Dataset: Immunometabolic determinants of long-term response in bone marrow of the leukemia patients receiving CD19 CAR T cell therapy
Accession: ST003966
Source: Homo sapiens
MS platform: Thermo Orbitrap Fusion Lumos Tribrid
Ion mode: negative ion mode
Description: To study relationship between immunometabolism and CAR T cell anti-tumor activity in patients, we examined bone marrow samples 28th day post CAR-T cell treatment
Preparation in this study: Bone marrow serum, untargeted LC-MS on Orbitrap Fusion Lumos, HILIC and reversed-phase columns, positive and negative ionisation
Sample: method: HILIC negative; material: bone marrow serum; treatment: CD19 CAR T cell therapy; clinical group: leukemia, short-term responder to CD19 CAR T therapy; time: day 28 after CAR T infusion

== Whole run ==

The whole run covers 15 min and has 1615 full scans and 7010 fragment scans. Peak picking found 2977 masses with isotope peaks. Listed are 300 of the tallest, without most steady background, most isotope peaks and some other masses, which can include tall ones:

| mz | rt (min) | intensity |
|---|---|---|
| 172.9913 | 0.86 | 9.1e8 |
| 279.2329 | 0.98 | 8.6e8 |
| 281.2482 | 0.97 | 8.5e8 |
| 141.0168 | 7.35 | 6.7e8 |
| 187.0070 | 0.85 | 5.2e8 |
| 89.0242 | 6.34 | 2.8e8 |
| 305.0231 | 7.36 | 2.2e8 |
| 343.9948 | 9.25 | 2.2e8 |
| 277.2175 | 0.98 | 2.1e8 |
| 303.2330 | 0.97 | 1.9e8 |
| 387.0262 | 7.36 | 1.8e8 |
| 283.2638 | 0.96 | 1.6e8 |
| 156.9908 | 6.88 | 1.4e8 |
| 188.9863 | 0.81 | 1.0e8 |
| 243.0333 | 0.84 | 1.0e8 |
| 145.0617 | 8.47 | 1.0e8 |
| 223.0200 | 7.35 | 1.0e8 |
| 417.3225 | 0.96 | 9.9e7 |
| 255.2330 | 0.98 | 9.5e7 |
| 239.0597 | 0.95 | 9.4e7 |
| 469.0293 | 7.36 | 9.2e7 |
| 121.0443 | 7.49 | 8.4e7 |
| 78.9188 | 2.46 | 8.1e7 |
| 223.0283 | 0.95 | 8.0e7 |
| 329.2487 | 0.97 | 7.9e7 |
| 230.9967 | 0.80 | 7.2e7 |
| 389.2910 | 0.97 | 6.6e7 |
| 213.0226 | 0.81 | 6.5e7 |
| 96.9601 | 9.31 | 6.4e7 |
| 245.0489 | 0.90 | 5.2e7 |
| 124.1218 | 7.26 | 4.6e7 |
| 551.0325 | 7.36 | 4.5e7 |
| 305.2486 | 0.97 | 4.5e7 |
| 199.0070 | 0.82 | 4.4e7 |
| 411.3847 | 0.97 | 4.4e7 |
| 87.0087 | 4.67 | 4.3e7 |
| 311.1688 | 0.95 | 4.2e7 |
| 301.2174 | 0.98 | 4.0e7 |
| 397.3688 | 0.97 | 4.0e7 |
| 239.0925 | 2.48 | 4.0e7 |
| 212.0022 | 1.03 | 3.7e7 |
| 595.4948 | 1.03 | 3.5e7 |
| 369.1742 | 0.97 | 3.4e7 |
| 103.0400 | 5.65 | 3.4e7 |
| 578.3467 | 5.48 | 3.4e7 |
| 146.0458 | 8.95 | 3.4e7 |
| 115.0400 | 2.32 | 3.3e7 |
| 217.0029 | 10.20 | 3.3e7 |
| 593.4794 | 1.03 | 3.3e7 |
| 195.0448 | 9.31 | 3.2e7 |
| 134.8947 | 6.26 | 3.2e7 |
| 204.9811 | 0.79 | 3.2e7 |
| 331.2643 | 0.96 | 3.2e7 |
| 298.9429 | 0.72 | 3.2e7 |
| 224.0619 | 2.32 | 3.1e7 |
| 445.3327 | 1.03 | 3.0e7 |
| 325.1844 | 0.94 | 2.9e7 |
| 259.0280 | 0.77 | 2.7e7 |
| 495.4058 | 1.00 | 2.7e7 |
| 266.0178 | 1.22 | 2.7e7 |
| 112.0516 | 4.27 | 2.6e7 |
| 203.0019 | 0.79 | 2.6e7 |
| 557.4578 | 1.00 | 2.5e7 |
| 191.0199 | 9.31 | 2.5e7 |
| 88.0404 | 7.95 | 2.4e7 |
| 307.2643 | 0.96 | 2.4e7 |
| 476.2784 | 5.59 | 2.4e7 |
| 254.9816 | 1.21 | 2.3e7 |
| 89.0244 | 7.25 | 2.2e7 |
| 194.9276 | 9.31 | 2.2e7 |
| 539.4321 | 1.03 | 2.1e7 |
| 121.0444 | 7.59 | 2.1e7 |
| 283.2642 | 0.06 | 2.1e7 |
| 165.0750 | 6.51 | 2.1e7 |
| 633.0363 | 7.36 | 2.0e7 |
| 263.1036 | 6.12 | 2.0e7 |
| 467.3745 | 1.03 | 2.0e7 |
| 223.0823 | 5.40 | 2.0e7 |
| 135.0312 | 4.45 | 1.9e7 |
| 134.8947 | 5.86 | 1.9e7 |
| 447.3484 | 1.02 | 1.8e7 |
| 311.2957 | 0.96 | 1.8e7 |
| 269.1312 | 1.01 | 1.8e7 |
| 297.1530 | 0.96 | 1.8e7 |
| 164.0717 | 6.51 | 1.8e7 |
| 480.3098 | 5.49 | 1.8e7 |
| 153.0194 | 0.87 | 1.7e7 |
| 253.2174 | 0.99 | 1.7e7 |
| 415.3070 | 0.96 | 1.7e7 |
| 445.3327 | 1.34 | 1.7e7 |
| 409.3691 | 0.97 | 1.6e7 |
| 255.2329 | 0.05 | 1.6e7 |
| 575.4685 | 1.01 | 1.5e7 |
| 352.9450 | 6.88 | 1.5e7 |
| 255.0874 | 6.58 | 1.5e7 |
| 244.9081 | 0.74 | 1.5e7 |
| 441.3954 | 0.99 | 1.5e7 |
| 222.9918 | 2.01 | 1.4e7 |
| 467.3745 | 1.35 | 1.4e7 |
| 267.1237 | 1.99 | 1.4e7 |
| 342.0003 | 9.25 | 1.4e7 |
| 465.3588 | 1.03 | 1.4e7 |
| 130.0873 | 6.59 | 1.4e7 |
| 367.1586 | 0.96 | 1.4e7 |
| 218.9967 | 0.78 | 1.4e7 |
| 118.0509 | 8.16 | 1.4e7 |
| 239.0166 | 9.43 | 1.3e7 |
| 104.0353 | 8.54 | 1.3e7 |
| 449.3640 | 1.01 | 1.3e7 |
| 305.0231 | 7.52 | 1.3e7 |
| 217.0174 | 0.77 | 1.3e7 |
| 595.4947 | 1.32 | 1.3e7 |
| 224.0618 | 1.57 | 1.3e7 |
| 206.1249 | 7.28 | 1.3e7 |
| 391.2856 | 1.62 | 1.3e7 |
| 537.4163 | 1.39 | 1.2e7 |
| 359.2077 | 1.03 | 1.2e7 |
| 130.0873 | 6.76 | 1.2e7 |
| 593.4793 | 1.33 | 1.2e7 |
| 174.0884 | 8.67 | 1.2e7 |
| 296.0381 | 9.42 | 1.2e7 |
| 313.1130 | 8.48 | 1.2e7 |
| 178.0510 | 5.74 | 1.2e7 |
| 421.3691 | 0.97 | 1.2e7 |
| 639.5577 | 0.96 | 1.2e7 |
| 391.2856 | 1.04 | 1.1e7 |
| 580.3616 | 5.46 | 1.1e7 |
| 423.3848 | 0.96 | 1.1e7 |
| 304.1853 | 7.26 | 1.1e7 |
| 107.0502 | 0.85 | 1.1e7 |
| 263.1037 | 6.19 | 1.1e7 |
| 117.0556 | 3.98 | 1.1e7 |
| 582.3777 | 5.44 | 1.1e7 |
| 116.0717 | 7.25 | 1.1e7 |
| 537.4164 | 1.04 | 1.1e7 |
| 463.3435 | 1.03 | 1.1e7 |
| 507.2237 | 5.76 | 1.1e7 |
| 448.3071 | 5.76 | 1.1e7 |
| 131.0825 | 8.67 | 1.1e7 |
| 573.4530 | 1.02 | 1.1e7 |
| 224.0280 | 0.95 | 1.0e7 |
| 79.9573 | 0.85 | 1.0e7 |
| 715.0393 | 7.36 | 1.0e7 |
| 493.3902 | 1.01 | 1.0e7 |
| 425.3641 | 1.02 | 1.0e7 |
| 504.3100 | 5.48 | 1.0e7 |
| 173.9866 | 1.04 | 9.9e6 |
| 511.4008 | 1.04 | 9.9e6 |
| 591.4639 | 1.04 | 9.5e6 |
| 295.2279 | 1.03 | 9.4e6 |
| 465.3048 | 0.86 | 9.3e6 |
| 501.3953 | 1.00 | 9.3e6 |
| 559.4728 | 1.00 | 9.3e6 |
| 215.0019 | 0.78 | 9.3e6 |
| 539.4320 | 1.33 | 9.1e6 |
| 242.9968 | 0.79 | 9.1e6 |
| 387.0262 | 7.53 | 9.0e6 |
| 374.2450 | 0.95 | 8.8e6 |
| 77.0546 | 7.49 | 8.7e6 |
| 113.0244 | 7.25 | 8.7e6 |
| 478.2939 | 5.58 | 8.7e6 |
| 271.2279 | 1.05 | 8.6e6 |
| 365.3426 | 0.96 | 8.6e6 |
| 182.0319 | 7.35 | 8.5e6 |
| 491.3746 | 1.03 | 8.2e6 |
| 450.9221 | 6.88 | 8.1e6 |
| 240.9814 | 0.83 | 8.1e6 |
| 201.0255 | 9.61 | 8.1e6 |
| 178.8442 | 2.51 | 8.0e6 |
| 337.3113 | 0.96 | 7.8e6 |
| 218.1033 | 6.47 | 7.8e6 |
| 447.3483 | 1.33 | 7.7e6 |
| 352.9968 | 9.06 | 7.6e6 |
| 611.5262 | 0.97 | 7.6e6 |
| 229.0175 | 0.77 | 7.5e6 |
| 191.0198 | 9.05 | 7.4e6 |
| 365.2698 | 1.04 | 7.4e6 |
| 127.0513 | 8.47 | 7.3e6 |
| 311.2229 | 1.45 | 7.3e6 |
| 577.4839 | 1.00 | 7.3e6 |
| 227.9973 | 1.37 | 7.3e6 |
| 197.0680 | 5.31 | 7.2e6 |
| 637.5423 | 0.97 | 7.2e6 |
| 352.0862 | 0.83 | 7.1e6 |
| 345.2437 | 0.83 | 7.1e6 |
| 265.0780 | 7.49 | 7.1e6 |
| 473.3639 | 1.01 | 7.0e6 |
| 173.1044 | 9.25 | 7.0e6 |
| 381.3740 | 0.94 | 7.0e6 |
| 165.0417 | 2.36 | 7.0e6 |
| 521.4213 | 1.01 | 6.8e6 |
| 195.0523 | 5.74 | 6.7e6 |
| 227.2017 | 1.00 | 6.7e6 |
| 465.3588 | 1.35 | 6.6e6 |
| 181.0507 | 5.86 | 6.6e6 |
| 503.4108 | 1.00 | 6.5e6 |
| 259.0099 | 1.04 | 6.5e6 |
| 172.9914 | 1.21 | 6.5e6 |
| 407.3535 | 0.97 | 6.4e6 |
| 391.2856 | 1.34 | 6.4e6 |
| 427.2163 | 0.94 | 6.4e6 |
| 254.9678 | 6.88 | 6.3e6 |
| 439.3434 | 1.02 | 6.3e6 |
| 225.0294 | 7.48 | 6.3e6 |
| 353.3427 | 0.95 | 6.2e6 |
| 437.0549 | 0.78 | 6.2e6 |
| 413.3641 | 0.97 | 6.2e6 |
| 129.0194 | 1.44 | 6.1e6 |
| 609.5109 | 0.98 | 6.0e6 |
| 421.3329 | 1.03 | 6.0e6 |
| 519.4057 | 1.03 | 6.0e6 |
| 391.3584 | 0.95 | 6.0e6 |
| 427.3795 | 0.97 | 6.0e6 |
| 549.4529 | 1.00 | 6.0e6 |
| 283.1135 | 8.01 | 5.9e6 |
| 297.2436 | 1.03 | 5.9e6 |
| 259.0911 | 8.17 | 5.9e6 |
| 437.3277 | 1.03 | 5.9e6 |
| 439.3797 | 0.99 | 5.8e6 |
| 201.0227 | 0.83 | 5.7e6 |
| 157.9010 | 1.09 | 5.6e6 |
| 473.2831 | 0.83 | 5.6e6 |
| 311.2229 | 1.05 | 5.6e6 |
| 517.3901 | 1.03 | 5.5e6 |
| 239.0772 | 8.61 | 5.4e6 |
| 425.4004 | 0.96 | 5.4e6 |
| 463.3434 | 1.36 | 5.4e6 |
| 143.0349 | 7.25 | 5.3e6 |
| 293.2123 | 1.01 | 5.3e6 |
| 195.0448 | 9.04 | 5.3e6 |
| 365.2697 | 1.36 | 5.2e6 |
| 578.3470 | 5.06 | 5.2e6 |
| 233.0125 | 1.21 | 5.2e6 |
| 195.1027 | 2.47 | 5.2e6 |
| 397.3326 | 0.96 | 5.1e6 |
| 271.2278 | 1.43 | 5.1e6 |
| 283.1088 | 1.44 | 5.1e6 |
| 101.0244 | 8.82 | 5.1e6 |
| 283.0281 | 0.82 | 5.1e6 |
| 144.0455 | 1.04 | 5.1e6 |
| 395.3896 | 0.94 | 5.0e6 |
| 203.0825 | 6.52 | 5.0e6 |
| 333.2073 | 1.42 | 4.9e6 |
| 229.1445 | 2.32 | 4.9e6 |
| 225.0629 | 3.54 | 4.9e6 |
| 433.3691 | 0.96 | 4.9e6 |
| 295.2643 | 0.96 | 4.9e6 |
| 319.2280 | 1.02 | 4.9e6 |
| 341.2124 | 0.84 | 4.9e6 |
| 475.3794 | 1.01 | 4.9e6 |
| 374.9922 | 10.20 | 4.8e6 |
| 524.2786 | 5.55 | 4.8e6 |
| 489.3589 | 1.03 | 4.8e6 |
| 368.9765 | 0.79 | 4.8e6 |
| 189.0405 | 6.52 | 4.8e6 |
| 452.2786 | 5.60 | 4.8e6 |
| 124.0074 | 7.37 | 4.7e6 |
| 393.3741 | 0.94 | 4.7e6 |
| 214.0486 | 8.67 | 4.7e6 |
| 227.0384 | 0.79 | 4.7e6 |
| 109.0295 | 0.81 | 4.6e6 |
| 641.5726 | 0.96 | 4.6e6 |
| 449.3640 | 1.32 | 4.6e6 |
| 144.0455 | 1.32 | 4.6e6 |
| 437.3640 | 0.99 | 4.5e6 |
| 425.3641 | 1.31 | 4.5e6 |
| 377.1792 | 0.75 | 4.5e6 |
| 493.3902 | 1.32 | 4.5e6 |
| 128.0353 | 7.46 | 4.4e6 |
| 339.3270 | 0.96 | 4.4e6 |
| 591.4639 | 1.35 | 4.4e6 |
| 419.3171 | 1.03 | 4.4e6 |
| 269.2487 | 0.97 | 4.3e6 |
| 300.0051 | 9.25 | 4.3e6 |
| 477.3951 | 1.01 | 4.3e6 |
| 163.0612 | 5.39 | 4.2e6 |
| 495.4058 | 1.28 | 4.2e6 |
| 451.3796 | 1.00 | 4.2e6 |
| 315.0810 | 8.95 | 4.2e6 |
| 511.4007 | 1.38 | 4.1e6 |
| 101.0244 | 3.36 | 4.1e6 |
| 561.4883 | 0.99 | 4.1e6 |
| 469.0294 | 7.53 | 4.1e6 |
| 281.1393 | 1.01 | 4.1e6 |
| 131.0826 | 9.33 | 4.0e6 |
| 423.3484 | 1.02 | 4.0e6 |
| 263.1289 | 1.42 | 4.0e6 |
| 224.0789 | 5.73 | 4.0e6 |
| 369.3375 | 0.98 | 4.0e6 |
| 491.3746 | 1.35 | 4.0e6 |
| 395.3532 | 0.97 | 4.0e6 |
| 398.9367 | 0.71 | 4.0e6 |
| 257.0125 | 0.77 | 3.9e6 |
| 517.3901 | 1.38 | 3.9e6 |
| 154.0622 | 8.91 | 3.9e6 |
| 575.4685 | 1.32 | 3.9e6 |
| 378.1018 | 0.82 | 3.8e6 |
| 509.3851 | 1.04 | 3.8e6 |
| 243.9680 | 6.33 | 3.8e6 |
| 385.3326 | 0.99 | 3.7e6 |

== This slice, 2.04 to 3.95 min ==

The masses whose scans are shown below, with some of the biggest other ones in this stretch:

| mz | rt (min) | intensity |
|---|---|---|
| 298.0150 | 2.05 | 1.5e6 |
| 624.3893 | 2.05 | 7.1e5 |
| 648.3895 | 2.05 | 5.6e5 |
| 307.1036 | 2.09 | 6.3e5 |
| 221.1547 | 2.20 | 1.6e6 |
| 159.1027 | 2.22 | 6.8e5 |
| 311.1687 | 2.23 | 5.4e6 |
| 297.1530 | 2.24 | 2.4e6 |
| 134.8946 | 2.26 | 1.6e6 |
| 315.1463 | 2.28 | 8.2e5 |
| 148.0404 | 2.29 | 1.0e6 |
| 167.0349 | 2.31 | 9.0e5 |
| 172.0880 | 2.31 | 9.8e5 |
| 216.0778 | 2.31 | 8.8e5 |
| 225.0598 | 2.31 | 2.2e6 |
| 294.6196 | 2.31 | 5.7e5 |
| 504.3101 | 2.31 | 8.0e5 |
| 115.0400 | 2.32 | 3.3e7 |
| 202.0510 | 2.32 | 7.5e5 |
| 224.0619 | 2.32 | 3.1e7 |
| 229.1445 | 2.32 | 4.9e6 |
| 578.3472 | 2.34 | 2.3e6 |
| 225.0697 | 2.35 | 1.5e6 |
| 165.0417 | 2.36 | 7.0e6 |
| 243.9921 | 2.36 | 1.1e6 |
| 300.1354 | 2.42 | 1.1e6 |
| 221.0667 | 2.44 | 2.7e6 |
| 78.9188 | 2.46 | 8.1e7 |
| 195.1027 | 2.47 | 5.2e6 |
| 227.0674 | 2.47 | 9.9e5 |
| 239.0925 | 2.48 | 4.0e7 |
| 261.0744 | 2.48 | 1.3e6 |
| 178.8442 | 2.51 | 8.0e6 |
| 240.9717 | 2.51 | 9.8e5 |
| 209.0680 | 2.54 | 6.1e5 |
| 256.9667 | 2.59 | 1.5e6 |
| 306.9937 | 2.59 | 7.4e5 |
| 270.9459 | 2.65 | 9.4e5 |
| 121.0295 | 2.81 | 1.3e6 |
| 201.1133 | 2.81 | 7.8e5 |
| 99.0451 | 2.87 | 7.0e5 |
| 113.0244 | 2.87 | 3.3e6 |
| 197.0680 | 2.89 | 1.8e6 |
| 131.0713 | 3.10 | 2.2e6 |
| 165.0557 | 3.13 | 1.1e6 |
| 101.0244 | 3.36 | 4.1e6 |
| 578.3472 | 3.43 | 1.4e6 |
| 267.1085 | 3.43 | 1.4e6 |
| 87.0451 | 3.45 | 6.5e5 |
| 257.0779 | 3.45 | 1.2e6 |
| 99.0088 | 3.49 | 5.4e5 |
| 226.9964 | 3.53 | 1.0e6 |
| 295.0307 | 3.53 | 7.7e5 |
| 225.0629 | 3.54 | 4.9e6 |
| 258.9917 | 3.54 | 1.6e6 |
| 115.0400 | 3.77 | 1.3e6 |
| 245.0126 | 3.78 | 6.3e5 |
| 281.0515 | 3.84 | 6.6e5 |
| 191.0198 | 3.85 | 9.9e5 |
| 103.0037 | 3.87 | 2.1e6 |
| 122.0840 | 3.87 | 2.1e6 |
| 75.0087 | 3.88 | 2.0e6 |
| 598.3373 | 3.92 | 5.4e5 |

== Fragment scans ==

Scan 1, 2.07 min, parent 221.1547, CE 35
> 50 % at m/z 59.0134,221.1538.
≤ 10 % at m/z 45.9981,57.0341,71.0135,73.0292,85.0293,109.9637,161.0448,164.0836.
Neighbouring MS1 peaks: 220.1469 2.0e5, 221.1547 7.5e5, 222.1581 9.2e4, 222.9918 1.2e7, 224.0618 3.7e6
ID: Composition C14H21O2-; not identified further.
Peaks: 57.0341: C3H5O-; 59.0134: C2H3O2-; 71.0135: C3H3O2-; 73.0292: C3H5O2-; 85.0293: C4H5O2-; 221.1538: C14H21O2- precursor

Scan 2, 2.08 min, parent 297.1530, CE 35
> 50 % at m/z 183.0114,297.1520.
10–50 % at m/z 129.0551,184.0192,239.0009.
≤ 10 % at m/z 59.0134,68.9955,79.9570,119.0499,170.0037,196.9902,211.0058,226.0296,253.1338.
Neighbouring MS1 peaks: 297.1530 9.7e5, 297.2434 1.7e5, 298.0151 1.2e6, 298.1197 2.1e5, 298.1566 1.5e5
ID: Likely formula C16H26O3S ([M-H]-, ion C16H25O3S-). Likely class: Benzene and substituted derivatives.
Peaks: 59.0134: C2H3O2-; 129.0551: C6H9O3-; 183.0114: C8H7O3S-; 184.0192: C8H8O3S-•; 297.1520: C16H25O3S- precursor
Candidates for C16H26O3S [M-H]-, with the chance of each: 4-decan-3-ylbenzenesulfonic acid, CCCCCCCC(CC)c1ccc(S(=O)(=O)O)cc1: 11%; 4-decan-2-ylbenzenesulfonic acid, CCCCCCCCC(C)c1ccc(S(=O)(=O)O)cc1: 7%; 4-decylbenzenesulfonic acid, CCCCCCCCCCc1ccc(S(=O)(=O)O)cc1: 5%; 4-decan-5-ylbenzenesulfonic acid, CCCCCC(CCCC)c1ccc(S(=O)(=O)O)cc1: 4%; C10-LAS, CCCCCCC(CCC)c1ccc(S(=O)(=O)O)cc1: 4%; other: 69%

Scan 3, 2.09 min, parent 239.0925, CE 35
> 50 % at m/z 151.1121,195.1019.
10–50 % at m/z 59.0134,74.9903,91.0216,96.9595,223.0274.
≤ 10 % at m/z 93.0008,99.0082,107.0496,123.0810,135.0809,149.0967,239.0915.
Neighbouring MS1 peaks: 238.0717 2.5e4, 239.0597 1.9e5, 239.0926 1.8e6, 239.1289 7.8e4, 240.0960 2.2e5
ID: Likely formula C12H16O5 ([M-H]-, ion C12H15O5-).
Peaks: 59.0134: C2H3O2-; 99.0082: C4H3O3-; 107.0496: C7H7O-; 123.0810: C8H11O-; 135.0809: C9H11O-; 149.0967: C10H13O- loss of C2H2O4; 151.1121: C10H15O- loss of C2O4; 195.1019: C11H15O3- loss of CO2; 239.0915: C12H15O5- precursor

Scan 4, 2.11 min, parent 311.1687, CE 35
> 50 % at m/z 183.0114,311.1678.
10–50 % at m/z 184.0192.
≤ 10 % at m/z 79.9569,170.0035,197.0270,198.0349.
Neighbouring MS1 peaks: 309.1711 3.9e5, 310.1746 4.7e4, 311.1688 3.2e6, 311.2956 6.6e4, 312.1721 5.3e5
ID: Likely formula C17H28O3S ([M-H]-, ion C17H27O3S-). Likely class: Benzene and substituted derivatives.
Peaks: 183.0114: C8H7O3S-; 184.0192: C8H8O3S-•; 197.0270: C9H9O3S-; 311.1678: C17H27O3S- precursor
Candidates for C17H28O3S [M-H]-, with the chance of each: 4-undecan-3-ylbenzenesulfonic acid, CCCCCCCCC(CC)c1ccc(S(=O)(=O)O)cc1: 13%; 4-undecan-6-ylbenzenesulfonic acid, CCCCCC(CCCCC)c1ccc(S(=O)(=O)O)cc1: 11%; C11-LAS, CCCCCCC(CCCC)c1ccc(S(=O)(=O)O)cc1: 7%; 4-undecan-2-ylbenzenesulfonic acid, CCCCCCCCCC(C)c1ccc(S(=O)(=O)O)cc1: 7%; other: 62%

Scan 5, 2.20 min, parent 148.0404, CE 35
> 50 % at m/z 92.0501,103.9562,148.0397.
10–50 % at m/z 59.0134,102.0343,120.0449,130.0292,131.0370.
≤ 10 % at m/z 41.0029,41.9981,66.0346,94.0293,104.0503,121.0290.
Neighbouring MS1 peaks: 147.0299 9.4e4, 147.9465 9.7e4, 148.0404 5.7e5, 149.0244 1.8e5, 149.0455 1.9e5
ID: Neutral losses: H2O to 130.0292, CO to 120.0449, CH2O2 to 102.0343. Small ions: 102.0343 C7H4N-, 94.0293 C5H4NO-, 92.0501 C6H6N-, 66.0346 C4H4N-, 41.0029 C2HO-. No formula scored well. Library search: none.

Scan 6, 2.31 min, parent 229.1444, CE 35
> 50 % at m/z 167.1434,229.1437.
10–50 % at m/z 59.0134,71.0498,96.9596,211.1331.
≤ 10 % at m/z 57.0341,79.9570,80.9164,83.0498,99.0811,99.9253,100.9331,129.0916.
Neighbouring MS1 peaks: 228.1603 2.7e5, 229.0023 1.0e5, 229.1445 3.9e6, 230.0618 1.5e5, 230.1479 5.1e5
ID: Likely formula C12H22O4 ([M-H]-, ion C12H21O4-).
Peaks: 59.0134: C2H3O2-; 71.0498: C4H7O-; 167.1434: C11H19O- loss of CH2O3; 211.1331: C12H19O3- loss of H2O; 229.1437: C12H21O4- precursor

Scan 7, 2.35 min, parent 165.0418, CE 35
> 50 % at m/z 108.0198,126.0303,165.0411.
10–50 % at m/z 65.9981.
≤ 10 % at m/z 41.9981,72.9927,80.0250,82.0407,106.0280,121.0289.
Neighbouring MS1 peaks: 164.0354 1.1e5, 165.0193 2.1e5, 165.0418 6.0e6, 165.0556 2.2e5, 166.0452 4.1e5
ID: C6H6N4O2, seen as [M-H]-. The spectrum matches 1-Methylxanthine, c12nc[nH]c1c(=O)n(C)c(=O)[nH]2 (MSI level 2).
Peaks: 41.9981: CNO- cyanate; 65.9981: C3NO- loss of C3H5N3O; 80.0250: C3H2N3- loss of C3H3NO2; 82.0407: C3H4N3- loss of C3HNO2; 108.0198: C4H2N3O- loss of C2H3NO; 126.0303: C4H4N3O2- loss of C2HN; 165.0411: C6H5N4O2- precursor

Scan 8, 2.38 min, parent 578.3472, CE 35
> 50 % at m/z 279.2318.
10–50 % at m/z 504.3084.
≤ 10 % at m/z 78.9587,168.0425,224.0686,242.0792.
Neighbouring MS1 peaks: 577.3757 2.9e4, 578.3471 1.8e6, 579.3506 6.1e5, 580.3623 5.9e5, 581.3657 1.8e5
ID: Likely the lipid LPC 18:2 (C26H50NO7P, [M+CH3COO]-).
Peaks: 224.0686: C7H15NO5P-; 279.2318: C18H31O2-; 504.3084: C25H47NO7P- loss of C3H6O2

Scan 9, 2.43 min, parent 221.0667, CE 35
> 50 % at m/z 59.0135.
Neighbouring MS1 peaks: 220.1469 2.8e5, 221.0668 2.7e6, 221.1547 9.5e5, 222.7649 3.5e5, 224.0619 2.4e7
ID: Composition C8H13O7-; not identified further.
Peaks: 59.0135: C2H3O2-
Candidates for C7H12O5 [M+HCOO]-, with the chance of each: Glyceryl diacetate, CC(=O)OCC(CO)OC(C)=O: 25%; [(2R,3S)-1,2-dihydroxy-5-oxopentan-3-yl] acetate, CC(=O)OC(CC=O)C(O)CO: 3%; other: 72%

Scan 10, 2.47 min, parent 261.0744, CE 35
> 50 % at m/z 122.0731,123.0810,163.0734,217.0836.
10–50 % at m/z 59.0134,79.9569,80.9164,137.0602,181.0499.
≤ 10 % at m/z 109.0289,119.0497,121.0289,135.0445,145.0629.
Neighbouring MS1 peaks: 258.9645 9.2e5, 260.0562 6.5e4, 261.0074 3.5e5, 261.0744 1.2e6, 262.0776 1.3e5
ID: This mass peaks at the same time as that of scan 3, and the two masses fit one molecule, C12H16O5, as [M-H]- there and [M+Na-2H]- here. The ion is then C12H14NaO5-.
Peaks: 59.0134: C2H3O2-; 109.0289: C6H5O2-; 119.0497: C8H7O-; 121.0289: C7H5O2-; 122.0731: C8H10O-•; 123.0810: C8H11O-; 135.0445: C8H7O2-; 137.0602: C8H9O2-; 145.0629: C8H10NaO-; 163.0734: C8H12NaO2- loss of C4H2O3; 181.0499: C9H9O4- loss of C3H5NaO; 217.0836: C11H14NaO3- loss of CO2

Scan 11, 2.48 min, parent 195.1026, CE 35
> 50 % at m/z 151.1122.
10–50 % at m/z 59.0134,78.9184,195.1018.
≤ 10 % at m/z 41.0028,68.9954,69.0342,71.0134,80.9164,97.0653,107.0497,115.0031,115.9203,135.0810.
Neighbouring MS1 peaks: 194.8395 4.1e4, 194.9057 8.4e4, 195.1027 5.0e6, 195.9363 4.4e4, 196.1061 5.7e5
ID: This mass peaks at the same time as that of scan 3, which has this ion among its fragments, so it may be a piece broken off in the ion source. Without that clue: Likely formula C11H16O3 ([M-H]-, ion C11H15O3-).
Peaks: 41.0028: C2HO-; 59.0134: C2H3O2-; 69.0342: C4H5O-; 71.0134: C3H3O2-; 97.0653: C6H9O- loss of C5H6O2; 107.0497: C7H7O- loss of C4H8O2; 135.0810: C9H11O- loss of C2H4O2; 151.1122: C10H15O- loss of CO2; 195.1018: C11H15O3- precursor
Candidates for C11H16O3 [M-H]-, with the chance of each: 3-Oxo-2(R)-(2Z)2-penten-1(R)-yl-cyclopentaneacetic acid, CC=CCC1CC(=O)CC1CC(=O)O: 12%; 4-(6-methyl-3-oxocyclohexen-1-yl)butanoic acid, CC1CCC(=O)C=C1CCCC(=O)O: 8%; 3-(2,6-dimethyl-4-oxocyclohex-2-en-1-yl)propanoic acid, CC1=CC(=O)CC(C)C1CCC(=O)O: 3%; other: 77%

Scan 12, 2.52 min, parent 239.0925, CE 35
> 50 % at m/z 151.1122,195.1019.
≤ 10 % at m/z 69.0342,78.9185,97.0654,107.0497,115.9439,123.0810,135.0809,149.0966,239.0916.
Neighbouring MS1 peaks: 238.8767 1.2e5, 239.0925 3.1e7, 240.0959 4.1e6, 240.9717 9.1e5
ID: [M-H]- of CMPF (C12H16O5); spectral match. CCCc1oc(CCC(=O)O)c(C(=O)O)c1C.
Peaks: 107.0497: C7H7O-; 135.0809: C9H11O-; 149.0966: C10H13O- loss of C2H2O4; 151.1122: C10H15O- loss of C2O4; 195.1019: C11H15O3- loss of CO2; 239.0916: C12H15O5- precursor

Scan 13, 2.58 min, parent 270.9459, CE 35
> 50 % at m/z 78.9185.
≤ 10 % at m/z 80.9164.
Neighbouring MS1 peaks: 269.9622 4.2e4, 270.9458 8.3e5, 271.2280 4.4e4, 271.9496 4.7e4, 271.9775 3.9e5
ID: Best ion formula, uncertain: C6H8BrO7-.
Peaks: 78.9185: Br-

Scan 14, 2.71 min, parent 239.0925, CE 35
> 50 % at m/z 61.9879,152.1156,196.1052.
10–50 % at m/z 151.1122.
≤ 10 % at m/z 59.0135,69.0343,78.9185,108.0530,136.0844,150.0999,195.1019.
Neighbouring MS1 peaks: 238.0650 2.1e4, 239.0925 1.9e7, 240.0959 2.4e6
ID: Composition C12H15O5-; not identified further. A better scan would help confirm this. Much of the strong signal is not assigned to this ion.

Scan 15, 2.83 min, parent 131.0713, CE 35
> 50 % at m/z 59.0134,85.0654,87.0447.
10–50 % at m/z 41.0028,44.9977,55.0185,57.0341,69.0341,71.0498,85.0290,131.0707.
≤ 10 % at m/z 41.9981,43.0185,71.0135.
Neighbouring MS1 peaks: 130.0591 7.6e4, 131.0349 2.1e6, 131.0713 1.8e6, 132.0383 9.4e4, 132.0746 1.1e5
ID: Composition C6H11O3-; not identified further.
Peaks: 41.0028: C2HO- loss of C4H10O2; 43.0185: C2H3O- loss of C4H8O2; 44.9977: CHO2- loss of C5H10O; 55.0185: C3H3O- loss of C3H8O2; 57.0341: C3H5O- loss of C3H6O2; 59.0134: C2H3O2- loss of C4H8O; 69.0341: C4H5O- loss of C2H6O2; 71.0498: C4H7O- loss of C2H4O2; 85.0290: C4H5O2- loss of C2H6O; 85.0654: C5H9O- loss of CH2O2; 87.0447: C4H7O2- loss of C2H4O; 131.0707: C6H11O3- precursor

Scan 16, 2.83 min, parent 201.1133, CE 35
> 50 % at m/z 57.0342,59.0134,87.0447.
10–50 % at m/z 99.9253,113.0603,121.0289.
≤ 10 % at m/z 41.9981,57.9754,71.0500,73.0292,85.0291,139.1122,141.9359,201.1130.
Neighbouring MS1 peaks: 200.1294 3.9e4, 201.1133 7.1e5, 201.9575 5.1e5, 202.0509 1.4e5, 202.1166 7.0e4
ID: Composition C10H17O4-; not identified further.
Peaks: 57.0342: C3H5O-; 59.0134: C2H3O2-; 71.0500: C4H7O-; 73.0292: C3H5O2-; 85.0291: C4H5O2-; 87.0447: C4H7O2-; 113.0603: C6H9O2- loss of C4H8O2; 121.0289: C7H5O2-; 139.1122: C9H15O- loss of CH2O3; 201.1130: C10H17O4- precursor

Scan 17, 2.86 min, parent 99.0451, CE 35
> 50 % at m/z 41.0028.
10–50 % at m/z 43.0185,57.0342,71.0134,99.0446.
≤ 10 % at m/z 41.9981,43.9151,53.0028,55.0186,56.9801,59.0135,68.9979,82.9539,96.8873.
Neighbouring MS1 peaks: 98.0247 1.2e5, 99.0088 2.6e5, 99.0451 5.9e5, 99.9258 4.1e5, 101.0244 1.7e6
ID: Likely formula C5H8O2 ([M-H]-, ion C5H7O2-).
Peaks: 41.0028: C2HO- loss of C3H6O; 43.0185: C2H3O- loss of C3H4O; 53.0028: C3HO- loss of C2H6O; 55.0186: C3H3O- loss of C2H4O; 57.0342: C3H5O- loss of C2H2O; 68.9979: C3HO2- loss of C2H6; 71.0134: C3H3O2- loss of C2H4; 99.0446: C5H7O2- precursor
Candidates for C5H8O2 [M-H]-, with the chance of each: 4-hydroxy-3-penten-2-one, CC(=O)C=C(C)O: 46%; Cyclobutanecarboxylic acid, O=C(O)C1CCC1: 8%; Allyl acetate, C=CCOC(C)=O: 5%; other: 41%

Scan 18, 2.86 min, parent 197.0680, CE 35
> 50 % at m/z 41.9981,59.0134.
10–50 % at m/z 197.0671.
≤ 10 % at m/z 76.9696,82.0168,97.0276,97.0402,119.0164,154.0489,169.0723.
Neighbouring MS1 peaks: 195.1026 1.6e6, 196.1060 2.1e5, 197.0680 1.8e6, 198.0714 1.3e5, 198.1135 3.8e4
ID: Likely formula C7H10N4O3 ([M-H]-, ion C7H9N4O3-).
Peaks: 41.9981: CNO-; 59.0134: C2H3O2-; 97.0402: C4H5N2O-; 197.0671: C7H9N4O3- precursor

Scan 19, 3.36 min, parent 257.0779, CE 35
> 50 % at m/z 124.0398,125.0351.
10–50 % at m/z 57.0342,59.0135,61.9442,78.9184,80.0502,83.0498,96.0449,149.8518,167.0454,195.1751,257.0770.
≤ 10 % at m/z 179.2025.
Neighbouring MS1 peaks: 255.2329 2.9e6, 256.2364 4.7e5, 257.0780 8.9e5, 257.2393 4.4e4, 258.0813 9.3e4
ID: Level 3: C10H14N2O6 | [M-H]- | 5-Methyluridine or isomer | c1c(C)c(=O)[nH]c(=O)n1C1OC(CO)C(O)C1O.
Peaks: 59.0135: C2H3O2-; 80.0502: C5H6N-; 96.0449: C5H6NO-; 124.0398: C6H6NO2-; 125.0351: C5H5N2O2-; 167.0454: C7H7N2O3- loss of C3H6O3; 257.0770: C10H13N2O6- precursor

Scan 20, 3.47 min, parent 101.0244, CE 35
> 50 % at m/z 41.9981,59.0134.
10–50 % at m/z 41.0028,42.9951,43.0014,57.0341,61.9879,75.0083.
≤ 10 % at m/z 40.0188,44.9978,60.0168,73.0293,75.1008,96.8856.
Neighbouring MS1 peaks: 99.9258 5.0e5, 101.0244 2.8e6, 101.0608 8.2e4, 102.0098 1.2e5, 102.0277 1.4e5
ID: Composition C4H5O3-; not identified further. A better scan would help confirm this. Much of the strong signal is not assigned to this ion.

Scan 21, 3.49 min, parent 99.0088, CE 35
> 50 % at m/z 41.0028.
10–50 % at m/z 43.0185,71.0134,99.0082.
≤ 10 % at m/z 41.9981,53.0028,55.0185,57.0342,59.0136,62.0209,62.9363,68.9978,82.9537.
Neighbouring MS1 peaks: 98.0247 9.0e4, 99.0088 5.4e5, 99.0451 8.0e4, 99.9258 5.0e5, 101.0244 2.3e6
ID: Composition C4H3O3-; not identified further.
Peaks: 41.0028: C2HO- loss of C2H2O2; 43.0185: C2H3O- loss of C2O2; 53.0028: C3HO- loss of CH2O2; 55.0185: C3H3O- loss of CO2; 68.9978: C3HO2- loss of CH2O; 71.0134: C3H3O2- loss of CO; 99.0082: C4H3O3- precursor

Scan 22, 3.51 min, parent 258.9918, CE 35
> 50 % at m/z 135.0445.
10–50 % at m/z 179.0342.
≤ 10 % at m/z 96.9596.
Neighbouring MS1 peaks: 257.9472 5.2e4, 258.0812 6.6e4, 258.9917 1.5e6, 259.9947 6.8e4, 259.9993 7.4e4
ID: Likely formula C9H8O7S ([M-H]-, ion C9H7O7S-). Likely class: Cinnamic acids and derivatives.
Peaks: 96.9596: HO4S-; 135.0445: C8H7O2-; 179.0342: C9H7O4- loss of SO3
Candidates for C9H8O7S [M-H]-, with the chance of each: caffeic acid 3-sulfate, O=C(O)C=Cc1ccc(O)c(OS(=O)(=O)O)c1: 12%; Caffeic acid 4-O-sulfate, O=C(O)C=Cc1ccc(OS(=O)(=O)O)c(O)c1: 11%; other: 77%

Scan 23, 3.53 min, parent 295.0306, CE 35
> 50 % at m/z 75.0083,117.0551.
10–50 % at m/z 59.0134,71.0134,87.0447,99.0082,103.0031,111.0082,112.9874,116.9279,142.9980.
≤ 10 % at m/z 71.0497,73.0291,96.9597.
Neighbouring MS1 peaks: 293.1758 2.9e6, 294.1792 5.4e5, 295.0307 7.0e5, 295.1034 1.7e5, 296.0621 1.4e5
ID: Best ion formula, uncertain: C9H11O11-.
Peaks: 59.0134: C2H3O2-; 71.0134: C3H3O2-; 71.0497: C4H7O-; 73.0291: C3H5O2-; 75.0083: C2H3O3-; 87.0447: C4H7O2-; 99.0082: C4H3O3-; 103.0031: C3H3O4-; 111.0082: C5H3O3-; 112.9874: C4HO4-; 117.0551: C5H9O3-; 142.9980: C5H3O5-

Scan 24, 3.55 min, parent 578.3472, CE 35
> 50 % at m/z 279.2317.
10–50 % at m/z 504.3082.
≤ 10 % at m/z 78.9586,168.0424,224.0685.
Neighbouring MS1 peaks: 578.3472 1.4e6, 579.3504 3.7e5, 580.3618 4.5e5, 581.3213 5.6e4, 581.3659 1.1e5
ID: Likely the lipid LPC 18:2 (C26H50NO7P, [M+CH3COO]-).
Peaks: 78.9586: O3P-; 224.0685: C7H15NO5P-; 279.2317: C18H31O2-; 504.3082: C25H47NO7P- loss of C3H6O2

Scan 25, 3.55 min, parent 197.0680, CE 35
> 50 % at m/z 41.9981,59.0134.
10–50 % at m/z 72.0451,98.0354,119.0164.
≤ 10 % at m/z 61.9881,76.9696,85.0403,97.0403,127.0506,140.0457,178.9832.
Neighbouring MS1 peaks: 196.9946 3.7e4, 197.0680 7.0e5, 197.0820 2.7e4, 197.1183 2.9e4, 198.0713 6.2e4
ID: Composition C7H9N4O3-; not identified further.
Peaks: 41.9981: CNO-; 59.0134: C2H3O2-; 72.0451: C3H6NO-; 85.0403: C3H5N2O-; 98.0354: C3H4N3O- loss of C4H5NO2; 127.0506: C5H7N2O2- loss of C2H2N2O

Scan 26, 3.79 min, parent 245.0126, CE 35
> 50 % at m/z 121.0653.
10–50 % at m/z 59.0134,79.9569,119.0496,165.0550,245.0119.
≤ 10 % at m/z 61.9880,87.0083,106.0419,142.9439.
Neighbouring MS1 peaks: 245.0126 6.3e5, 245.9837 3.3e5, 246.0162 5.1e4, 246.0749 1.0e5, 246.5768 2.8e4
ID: Level 2: 3-(3-Hydroxyphenyl)propionic acid sulfate | C9H10O6S | [M-H]- | O=C(O)CCc1cccc(OS(=O)(=O)O)c1.
Peaks: 119.0496: C8H7O-; 121.0653: C8H9O-; 165.0550: C9H9O3- (*Oc1cccc(CCC(=O)O)c1); 245.0119: C9H9O6S- precursor

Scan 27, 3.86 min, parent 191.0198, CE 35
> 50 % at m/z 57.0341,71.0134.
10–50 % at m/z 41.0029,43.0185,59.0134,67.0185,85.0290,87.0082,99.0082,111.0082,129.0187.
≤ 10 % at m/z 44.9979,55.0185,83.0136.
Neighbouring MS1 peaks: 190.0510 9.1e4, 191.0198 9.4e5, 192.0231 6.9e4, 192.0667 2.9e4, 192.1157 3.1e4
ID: Likely formula C6H8O7 ([M-H]-, ion C6H7O7-).
Peaks: 41.0029: C2HO-; 43.0185: C2H3O-; 55.0185: C3H3O-; 57.0341: C3H5O-; 59.0134: C2H3O2-; 67.0185: C4H3O-; 71.0134: C3H3O2-; 85.0290: C4H5O2-; 87.0082: C3H3O3-; 99.0082: C4H3O3- loss of C2H4O4; 111.0082: C5H3O3- loss of CH4O4; 129.0187: C5H5O4- loss of CH2O3
Candidates for C6H8O7 [M-H]-, with the chance of each: Citric acid, O=C(O)CC(O)(CC(=O)O)C(=O)O: 29%; 3,5,6-trihydroxy-4-oxooxane-2-carboxylic acid, O=C1C(O)C(O)OC(C(=O)O)C1O: 12%; Isocitric acid, O=C(O)CC(C(=O)O)C(O)C(=O)O: 10%; Glucaro-1,4-lactone, O=C1OC(C(O)C(=O)O)C(O)C1O: 8%; other: 41%

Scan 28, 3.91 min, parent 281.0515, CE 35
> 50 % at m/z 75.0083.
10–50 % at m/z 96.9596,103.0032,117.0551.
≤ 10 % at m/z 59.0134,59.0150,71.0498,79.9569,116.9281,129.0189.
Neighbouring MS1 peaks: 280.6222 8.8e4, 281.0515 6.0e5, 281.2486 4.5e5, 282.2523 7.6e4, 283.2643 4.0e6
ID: Composition C9H13O10-; not identified further.
Peaks: 59.0134: C2H3O2-; 75.0083: C2H3O3-; 103.0032: C3H3O4-; 117.0551: C5H9O3-

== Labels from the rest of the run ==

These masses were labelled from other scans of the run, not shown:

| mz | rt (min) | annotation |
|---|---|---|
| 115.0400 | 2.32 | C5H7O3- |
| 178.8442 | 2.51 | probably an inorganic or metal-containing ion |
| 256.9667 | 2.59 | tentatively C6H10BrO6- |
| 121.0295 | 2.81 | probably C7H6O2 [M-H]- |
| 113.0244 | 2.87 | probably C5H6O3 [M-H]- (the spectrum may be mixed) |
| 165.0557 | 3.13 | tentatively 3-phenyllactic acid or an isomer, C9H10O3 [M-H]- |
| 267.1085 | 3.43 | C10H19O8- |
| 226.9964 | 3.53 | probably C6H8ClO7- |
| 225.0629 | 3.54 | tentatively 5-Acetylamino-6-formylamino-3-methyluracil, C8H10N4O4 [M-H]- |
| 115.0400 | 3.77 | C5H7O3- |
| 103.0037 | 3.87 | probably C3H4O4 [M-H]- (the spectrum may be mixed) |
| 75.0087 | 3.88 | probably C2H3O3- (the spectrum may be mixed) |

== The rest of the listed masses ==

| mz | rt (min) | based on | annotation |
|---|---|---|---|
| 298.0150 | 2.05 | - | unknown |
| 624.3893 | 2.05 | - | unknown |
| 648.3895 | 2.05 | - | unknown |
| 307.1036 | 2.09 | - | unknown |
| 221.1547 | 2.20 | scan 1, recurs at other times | C14H21O2- (perhaps background, or a peak's tail) |
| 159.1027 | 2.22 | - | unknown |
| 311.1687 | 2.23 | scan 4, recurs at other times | probably C17H28O3S [M-H]- (perhaps background, or a peak's tail) |
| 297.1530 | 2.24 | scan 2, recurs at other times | probably C16H26O3S [M-H]- (perhaps background, or a peak's tail) |
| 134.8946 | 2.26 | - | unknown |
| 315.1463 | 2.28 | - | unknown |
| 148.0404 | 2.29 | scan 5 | unknown |
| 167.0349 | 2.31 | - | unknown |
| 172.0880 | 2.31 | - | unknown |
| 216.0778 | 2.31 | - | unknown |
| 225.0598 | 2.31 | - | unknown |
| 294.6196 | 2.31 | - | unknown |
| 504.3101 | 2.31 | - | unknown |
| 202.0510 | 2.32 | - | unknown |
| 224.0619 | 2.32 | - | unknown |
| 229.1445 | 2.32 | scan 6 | probably C12H22O4 [M-H]- |
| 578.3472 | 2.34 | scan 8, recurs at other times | likely LPC 18:2, C26H50NO7P [M+CH3COO]- (perhaps background, or a peak's tail) |
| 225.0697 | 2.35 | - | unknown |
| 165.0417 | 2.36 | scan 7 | putatively 1-Methylxanthine, C6H6N4O2 [M-H]- |
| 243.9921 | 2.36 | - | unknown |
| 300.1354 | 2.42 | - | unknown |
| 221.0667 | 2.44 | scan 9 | C8H13O7- |
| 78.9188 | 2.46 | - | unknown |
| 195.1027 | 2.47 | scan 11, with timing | C11H15O3-, probably an in-source fragment of the molecule that gives 239.0925 (putatively CMPF) |
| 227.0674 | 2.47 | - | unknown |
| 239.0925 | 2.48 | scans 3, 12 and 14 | putatively CMPF, C12H16O5 [M-H]- |
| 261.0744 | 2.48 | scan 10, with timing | probably [M+Na-2H]- of the molecule that gives 239.0925 (putatively CMPF) |
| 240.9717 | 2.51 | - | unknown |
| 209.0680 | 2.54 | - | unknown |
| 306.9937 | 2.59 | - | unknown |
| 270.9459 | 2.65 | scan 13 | tentatively C6H8BrO7- |
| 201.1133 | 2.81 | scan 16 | C10H17O4- |
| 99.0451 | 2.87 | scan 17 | probably C5H8O2 [M-H]- |
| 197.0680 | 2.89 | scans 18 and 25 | probably C7H10N4O3 [M-H]- |
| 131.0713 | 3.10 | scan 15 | C6H11O3- |
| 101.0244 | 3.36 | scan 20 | probably C4H5O3- (the spectrum may be mixed) |
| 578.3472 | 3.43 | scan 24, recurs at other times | likely LPC 18:2, C26H50NO7P [M+CH3COO]- (perhaps background, or a peak's tail) |
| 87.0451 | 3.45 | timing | probably an in-source fragment of the molecule that gives 295.0307 (tentatively C9H11O11-) |
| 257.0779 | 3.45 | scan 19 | tentatively 5-Methyluridine or an isomer, C10H14N2O6 [M-H]- |
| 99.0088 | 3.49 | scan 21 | C4H3O3- |
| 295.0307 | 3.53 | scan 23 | tentatively C9H11O11- |
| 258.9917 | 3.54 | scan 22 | probably C9H8O7S [M-H]- |
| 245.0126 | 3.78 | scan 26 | putatively 3-(3-Hydroxyphenyl)propionic acid sulfate, C9H10O6S [M-H]- |
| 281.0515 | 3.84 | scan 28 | C9H13O10- |
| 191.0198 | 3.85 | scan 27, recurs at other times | probably C6H8O7 [M-H]- (perhaps background, or a peak's tail) |
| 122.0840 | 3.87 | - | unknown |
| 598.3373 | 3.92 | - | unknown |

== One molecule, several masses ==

- At 2.48 min, 3 masses probably come from one molecule, putatively CMPF (C12H16O5): 239.0925 [M-H]-, 261.0744 [M+Na-2H]- and 195.1027 fragment.